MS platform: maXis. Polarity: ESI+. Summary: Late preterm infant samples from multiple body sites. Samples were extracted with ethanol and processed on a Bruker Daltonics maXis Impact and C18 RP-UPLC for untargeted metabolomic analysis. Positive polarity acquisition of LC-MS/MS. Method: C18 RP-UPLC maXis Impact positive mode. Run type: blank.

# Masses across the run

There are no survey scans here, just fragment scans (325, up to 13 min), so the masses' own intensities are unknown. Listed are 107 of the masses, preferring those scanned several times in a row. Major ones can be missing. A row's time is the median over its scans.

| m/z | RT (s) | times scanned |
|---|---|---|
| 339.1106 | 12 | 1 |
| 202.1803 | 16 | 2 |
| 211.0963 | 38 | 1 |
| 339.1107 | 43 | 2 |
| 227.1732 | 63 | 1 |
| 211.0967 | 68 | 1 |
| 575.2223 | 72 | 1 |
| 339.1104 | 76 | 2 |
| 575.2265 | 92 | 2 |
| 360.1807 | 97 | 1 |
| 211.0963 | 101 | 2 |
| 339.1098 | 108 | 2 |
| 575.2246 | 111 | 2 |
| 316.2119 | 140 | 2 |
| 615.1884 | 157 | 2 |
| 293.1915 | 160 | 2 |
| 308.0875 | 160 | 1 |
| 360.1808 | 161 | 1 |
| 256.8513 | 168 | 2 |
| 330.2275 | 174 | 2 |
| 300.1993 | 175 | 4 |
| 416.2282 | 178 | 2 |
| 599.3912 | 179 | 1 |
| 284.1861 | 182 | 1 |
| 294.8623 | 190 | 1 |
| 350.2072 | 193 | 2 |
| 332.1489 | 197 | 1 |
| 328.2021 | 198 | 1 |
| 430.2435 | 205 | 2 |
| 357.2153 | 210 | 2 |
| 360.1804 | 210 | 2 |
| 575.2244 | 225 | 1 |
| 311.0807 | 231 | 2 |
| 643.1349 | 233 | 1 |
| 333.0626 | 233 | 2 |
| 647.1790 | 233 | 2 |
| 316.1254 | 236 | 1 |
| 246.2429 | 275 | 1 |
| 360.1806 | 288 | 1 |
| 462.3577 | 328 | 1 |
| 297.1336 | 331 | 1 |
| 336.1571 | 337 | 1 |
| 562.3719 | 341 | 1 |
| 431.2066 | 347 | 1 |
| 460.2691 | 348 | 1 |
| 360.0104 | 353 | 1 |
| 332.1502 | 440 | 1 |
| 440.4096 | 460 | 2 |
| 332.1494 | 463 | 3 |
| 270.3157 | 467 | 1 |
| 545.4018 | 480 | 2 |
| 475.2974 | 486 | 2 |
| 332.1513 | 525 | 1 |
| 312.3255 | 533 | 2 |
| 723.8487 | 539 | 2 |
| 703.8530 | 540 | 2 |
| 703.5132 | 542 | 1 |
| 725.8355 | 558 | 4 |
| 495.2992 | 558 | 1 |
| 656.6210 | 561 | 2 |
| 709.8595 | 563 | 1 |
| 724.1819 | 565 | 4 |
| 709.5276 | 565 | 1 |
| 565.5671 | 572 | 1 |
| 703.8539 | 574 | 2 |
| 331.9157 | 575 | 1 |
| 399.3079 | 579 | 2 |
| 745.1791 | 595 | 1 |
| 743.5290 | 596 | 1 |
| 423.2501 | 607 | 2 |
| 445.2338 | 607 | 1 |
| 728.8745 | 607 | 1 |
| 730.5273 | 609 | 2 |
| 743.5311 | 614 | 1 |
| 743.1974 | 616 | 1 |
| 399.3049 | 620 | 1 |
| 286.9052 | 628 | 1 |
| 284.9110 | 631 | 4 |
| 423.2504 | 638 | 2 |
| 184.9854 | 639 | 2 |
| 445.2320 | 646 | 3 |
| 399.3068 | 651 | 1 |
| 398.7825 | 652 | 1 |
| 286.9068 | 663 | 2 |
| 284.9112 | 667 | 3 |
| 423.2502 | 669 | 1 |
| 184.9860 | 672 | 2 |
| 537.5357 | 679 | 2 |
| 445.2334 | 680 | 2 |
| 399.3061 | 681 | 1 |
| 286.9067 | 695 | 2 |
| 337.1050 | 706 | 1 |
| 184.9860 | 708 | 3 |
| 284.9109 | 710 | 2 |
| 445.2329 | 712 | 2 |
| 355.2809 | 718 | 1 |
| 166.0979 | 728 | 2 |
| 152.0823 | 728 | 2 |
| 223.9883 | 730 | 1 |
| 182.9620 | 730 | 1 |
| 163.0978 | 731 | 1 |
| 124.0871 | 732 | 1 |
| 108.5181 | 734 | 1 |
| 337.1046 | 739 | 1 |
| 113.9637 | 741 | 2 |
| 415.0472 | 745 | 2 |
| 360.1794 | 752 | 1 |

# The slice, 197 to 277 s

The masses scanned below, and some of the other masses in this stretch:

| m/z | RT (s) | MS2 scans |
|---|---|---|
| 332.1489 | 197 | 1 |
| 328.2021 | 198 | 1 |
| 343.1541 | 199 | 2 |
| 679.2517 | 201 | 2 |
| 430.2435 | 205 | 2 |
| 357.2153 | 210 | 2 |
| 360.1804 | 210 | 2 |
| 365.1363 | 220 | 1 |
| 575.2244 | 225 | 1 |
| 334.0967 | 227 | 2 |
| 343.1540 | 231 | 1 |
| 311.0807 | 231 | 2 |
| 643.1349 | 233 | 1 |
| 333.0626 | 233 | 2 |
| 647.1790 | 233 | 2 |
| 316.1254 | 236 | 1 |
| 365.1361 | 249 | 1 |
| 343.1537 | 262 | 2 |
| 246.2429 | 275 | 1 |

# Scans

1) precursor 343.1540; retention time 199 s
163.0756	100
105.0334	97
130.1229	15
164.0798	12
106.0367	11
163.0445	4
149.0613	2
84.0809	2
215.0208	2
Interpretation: [M+H]+ of C20H22O5; best candidate, uncertain: Di(propylene glycol) dibenzoate, CC(COCC(C)OC(=O)c1ccccc1)OC(=O)c1ccccc1. Likely class: Benzene and substituted derivatives.
Annotated peaks: m/z 163.0756 C10H11O2+ (loss of C10H12O3) | m/z 105.0334 C7H5O+
Candidates for C20H22O5 [M+H]+, with the chance of each: Di(propylene glycol) dibenzoate, CC(COCC(C)OC(=O)c1ccccc1)OC(=O)c1ccccc1, p=0.60 | 2-(2-benzoyloxypropoxy)propyl benzoate, CC(COC(=O)c1ccccc1)OCC(C)OC(=O)c1ccccc1, p=0.11 | 3-(3-benzoyloxypropoxy)propyl benzoate, O=C(OCCCOCCCOC(=O)c1ccccc1)c1ccccc1, p=0.10 | 2-(1-benzoyloxypropan-2-yloxy)propyl benzoate, CC(COC(=O)c1ccccc1)OC(C)COC(=O)c1ccccc1, p=0.09 | other, p=0.10

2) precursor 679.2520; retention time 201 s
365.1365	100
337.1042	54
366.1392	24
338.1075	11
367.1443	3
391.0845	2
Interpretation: Best ion formula, uncertain: C38H40NaO10+. This ion alone may not settle the call.

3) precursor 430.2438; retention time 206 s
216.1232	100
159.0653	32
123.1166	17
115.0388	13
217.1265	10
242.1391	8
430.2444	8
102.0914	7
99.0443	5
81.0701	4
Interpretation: [M+H]+ of C21H35NO8, probably COC(=O)CCC(=O)OCCN1C(C)(C)CC(OC(=O)CCC(=O)OC)CC1(C)C.
Annotated peaks: m/z 430.2444 C21H36NO8+ precursor | m/z 242.1391 C12H20NO4+ (loss of C9H16O4) | m/z 216.1232 C10H18NO4+ | m/z 159.0653 C7H11O4+ (*CCOC(=O)CCC(=O)OC) | m/z 123.1166 C9H15+ | m/z 115.0388 C5H7O3+ (*C(=O)CCC(=O)OC) | m/z 102.0914 C5H12NO+ | m/z 99.0443 C5H7O2+ | m/z 81.0701 C6H9+
Candidates for C21H35NO8 [M+H]+, with the chance of each: COC(=O)CCC(=O)OCCN1C(C)(C)CC(OC(=O)CCC(=O)OC)CC1(C)C, p=0.78 | other, p=0.22

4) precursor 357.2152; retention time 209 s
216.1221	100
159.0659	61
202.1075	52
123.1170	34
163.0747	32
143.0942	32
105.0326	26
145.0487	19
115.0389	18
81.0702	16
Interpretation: Likely magnesium adduct ion: MgC17H34N2O2Cl+.

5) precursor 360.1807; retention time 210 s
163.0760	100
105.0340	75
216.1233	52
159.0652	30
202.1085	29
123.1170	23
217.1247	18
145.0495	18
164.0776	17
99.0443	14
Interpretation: Best ion formula, uncertain: C20H26NO5+. Likely class: Benzene and substituted derivatives.
Annotated peaks: m/z 216.1233 C10H18NO4+ (loss of C10H8O) | m/z 202.1085 C9H16NO4+ (loss of C11H10O) | m/z 163.0760 C10H11O2+ (loss of C10H15NO3) | m/z 159.0652 C7H11O4+ | m/z 145.0495 C6H9O4+ | m/z 123.1170 C9H15+ | m/z 105.0340 C7H5O+ | m/z 99.0443 C5H7O2+

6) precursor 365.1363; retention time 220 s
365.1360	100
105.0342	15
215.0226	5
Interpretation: Tentatively Di(propylene glycol) dibenzoate, CC(COCC(C)OC(=O)c1ccccc1)OC(=O)c1ccccc1 or a related isomer (C20H22O5, [M+Na]+). A better scan would help confirm this.
Annotated peaks: m/z 365.1360 C20H22NaO5+ precursor | m/z 105.0342 C7H5O+
Candidates for C20H22O5 [M+Na]+, with the chance of each: Di(propylene glycol) dibenzoate, CC(COCC(C)OC(=O)c1ccccc1)OC(=O)c1ccccc1, p=0.10 | 3-(3-benzoyloxypropoxy)propyl benzoate, O=C(OCCCOCCCOC(=O)c1ccccc1)c1ccccc1, p=0.05 | 2-(2-benzoyloxypropoxy)propyl benzoate, CC(COC(=O)c1ccccc1)OCC(C)OC(=O)c1ccccc1, p=0.04 | [2-(benzoyloxymethyl)-2-(hydroxymethyl)butyl] benzoate, CCC(CO)(COC(=O)c1ccccc1)COC(=O)c1ccccc1, p=0.03 | other, p=0.78

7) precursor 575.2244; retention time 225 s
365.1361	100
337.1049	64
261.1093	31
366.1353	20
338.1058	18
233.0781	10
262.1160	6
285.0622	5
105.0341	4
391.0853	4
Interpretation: Likely formula C31H36O9 ([M+Na]+, ion C31H36NaO9+).
Annotated peaks: m/z 285.0622 C12H13O8+ | m/z 261.1093 C13H18NaO4+ | m/z 233.0781 C11H14NaO4+ | m/z 105.0341 C7H5O+

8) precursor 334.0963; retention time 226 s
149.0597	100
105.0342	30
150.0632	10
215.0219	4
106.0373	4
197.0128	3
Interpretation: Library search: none. No confident formula.

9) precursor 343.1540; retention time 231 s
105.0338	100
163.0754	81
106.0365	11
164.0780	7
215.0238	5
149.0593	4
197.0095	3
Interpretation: [M+H]+ of C20H22O5; best candidate, uncertain: Di(propylene glycol) dibenzoate, CC(COCC(C)OC(=O)c1ccccc1)OC(=O)c1ccccc1.
Annotated peaks: m/z 163.0754 C10H11O2+ (loss of C10H12O3) | m/z 105.0338 C7H5O+
Candidates for C20H22O5 [M+H]+, with the chance of each: Di(propylene glycol) dibenzoate, CC(COCC(C)OC(=O)c1ccccc1)OC(=O)c1ccccc1, p=0.60 | 2-(2-benzoyloxypropoxy)propyl benzoate, CC(COC(=O)c1ccccc1)OCC(C)OC(=O)c1ccccc1, p=0.11 | 3-(3-benzoyloxypropoxy)propyl benzoate, O=C(OCCCOCCCOC(=O)c1ccccc1)c1ccccc1, p=0.10 | 2-(1-benzoyloxypropan-2-yloxy)propyl benzoate, CC(COC(=O)c1ccccc1)OC(C)COC(=O)c1ccccc1, p=0.09 | other, p=0.10

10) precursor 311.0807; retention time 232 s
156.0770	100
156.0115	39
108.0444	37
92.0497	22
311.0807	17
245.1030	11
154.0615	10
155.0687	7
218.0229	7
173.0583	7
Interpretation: [M+H]+ of C12H14N4O4S, probably Sulfadimethoxine, COc1cc(NS(=O)(=O)c2ccc(N)cc2)nc(OC)n1.
Annotated peaks: m/z 311.0807 C12H15N4O4S+ precursor | m/z 245.1030 C12H13N4O2+ (loss of H2O2S) | m/z 218.0229 C6H8N3O4S+ (*S(=O)(=O)Nc1cc(OC)nc(OC)n1) | m/z 156.0770 C6H10N3O2+ (*Nc1cc(OC)nc(OC)n1) | m/z 156.0115 C6H6NO2S+ (*S(=O)(=O)c1ccc(N)cc1) | m/z 154.0615 C6H8N3O2+ (*Nc1cc(OC)nc(OC)n1) | m/z 108.0444 C6H6NO+ | m/z 92.0497 C6H6N+ (*c1ccc(N)cc1)
Candidates for C12H14N4O4S [M+H]+, with the chance of each: Sulfadimethoxine, COc1cc(NS(=O)(=O)c2ccc(N)cc2)nc(OC)n1, p=0.79 | sulphamoprine, COc1cc(OC)nc(NS(=O)(=O)c2ccc(N)cc2)n1, p=0.09 | Sulfadoxine, COc1ncnc(NS(=O)(=O)c2ccc(N)cc2)c1OC, p=0.05 | other, p=0.07

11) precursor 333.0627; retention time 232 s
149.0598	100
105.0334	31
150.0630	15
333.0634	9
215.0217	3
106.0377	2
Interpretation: Appears at about the same time as scan 10, and the two masses fit one molecule, C12H14N4O4S, as [M+H]+ there and [M+Na]+ here. [M+Na]+ of C12H14N4O4S, probably Sulfadimethoxine, COc1cc(NS(=O)(=O)c2ccc(N)cc2)nc(OC)n1. This ion alone may not settle the call.
Annotated peaks: m/z 333.0634 C12H14N4NaO4S+ precursor | m/z 149.0598 C9H9O2+ (loss of C3H5N4NaO2S) | m/z 105.0334 C7H5O+

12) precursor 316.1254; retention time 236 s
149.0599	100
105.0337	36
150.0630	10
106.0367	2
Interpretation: [M+H]+ of C18H18O5, probably Diethylene glycol dibenzoate, O=C(OCCOCCOC(=O)c1ccccc1)c1ccccc1. The selected precursor is its M+1 isotope peak.

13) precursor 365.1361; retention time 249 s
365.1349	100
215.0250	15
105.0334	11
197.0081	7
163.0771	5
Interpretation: Best ion formula, uncertain: C20H22NaO5+. A better scan would help confirm this.

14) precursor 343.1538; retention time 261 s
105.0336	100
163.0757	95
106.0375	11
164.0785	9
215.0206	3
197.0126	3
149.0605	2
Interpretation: [M+H]+ of C20H22O5; best candidate, uncertain: Di(propylene glycol) dibenzoate, CC(COCC(C)OC(=O)c1ccccc1)OC(=O)c1ccccc1.
Annotated peaks: m/z 163.0757 C10H11O2+ (loss of C10H12O3) | m/z 105.0336 C7H5O+
Candidates for C20H22O5 [M+H]+, with the chance of each: Di(propylene glycol) dibenzoate, CC(COCC(C)OC(=O)c1ccccc1)OC(=O)c1ccccc1, p=0.61 | 2-(2-benzoyloxypropoxy)propyl benzoate, CC(COC(=O)c1ccccc1)OCC(C)OC(=O)c1ccccc1, p=0.11 | 3-(3-benzoyloxypropoxy)propyl benzoate, O=C(OCCCOCCCOC(=O)c1ccccc1)c1ccccc1, p=0.10 | 2-(1-benzoyloxypropan-2-yloxy)propyl benzoate, CC(COC(=O)c1ccccc1)OC(C)COC(=O)c1ccccc1, p=0.09 | other, p=0.09

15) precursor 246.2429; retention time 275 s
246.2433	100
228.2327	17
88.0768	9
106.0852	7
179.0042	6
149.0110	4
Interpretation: Composition C14H32NO2+; not identified further.
Annotated peaks: m/z 246.2433 C14H32NO2+ precursor | m/z 228.2327 C14H30NO+ (loss of H2O) | m/z 106.0852 C4H12NO2+ (loss of C10H20) | m/z 88.0768 C4H10NO+ (loss of C10H22O)

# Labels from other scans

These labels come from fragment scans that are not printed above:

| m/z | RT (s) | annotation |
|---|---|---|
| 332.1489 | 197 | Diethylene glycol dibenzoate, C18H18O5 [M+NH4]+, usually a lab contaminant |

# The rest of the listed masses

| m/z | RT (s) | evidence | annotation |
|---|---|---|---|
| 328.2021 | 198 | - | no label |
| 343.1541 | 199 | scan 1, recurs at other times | tentatively Di(propylene glycol) dibenzoate, C20H22O5 [M+H]+, usually a lab contaminant (perhaps background, or a peak's tail) |
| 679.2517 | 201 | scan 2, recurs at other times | tentatively C38H40NaO10+ (perhaps background, or a peak's tail) |
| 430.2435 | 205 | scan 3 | likely COC(=O)CCC(=O)OCCN1C(C)(C)CC(OC(=O)CCC(=O)OC)CC1(C)C, C21H35NO8 [M+H]+, usually a lab contaminant |
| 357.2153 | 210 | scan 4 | probably a magnesium adduct ion |
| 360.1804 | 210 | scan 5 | tentatively C20H26NO5+ |
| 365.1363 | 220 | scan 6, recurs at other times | tentatively Di(propylene glycol) dibenzoate or an isomer, C20H22O5 [M+Na]+, usually a lab contaminant (perhaps background, or a peak's tail) |
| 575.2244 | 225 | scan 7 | probably C31H36O9 [M+Na]+ |
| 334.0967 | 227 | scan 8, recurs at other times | no label (perhaps background, or a peak's tail) |
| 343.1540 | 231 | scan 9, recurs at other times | tentatively Di(propylene glycol) dibenzoate, C20H22O5 [M+H]+, usually a lab contaminant (perhaps background, or a peak's tail) |
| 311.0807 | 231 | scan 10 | likely Sulfadimethoxine, C12H14N4O4S [M+H]+, often an added standard |
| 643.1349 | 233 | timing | probably [2M+Na]+ of the molecule that gives 311.0807 (likely Sulfadimethoxine), often an added standard |
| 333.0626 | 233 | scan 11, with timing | probably [M+Na]+ of the molecule that gives 311.0807 (likely Sulfadimethoxine), often an added standard |
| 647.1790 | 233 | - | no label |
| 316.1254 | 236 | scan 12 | perhaps an isotope peak of C18H19O5+ |
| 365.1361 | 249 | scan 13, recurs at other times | tentatively C20H22NaO5+ (perhaps background, or a peak's tail) |
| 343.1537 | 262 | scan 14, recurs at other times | tentatively Di(propylene glycol) dibenzoate, C20H22O5 [M+H]+, usually a lab contaminant (perhaps background, or a peak's tail) |
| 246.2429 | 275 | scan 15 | C14H32NO2+ |

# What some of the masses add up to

- At 231 s, 3 masses probably come from one molecule, likely Sulfadimethoxine (C12H14N4O4S), often an added standard: 311.0807 [M+H]+, 333.0626 [M+Na]+ and 643.1349 [2M+Na]+.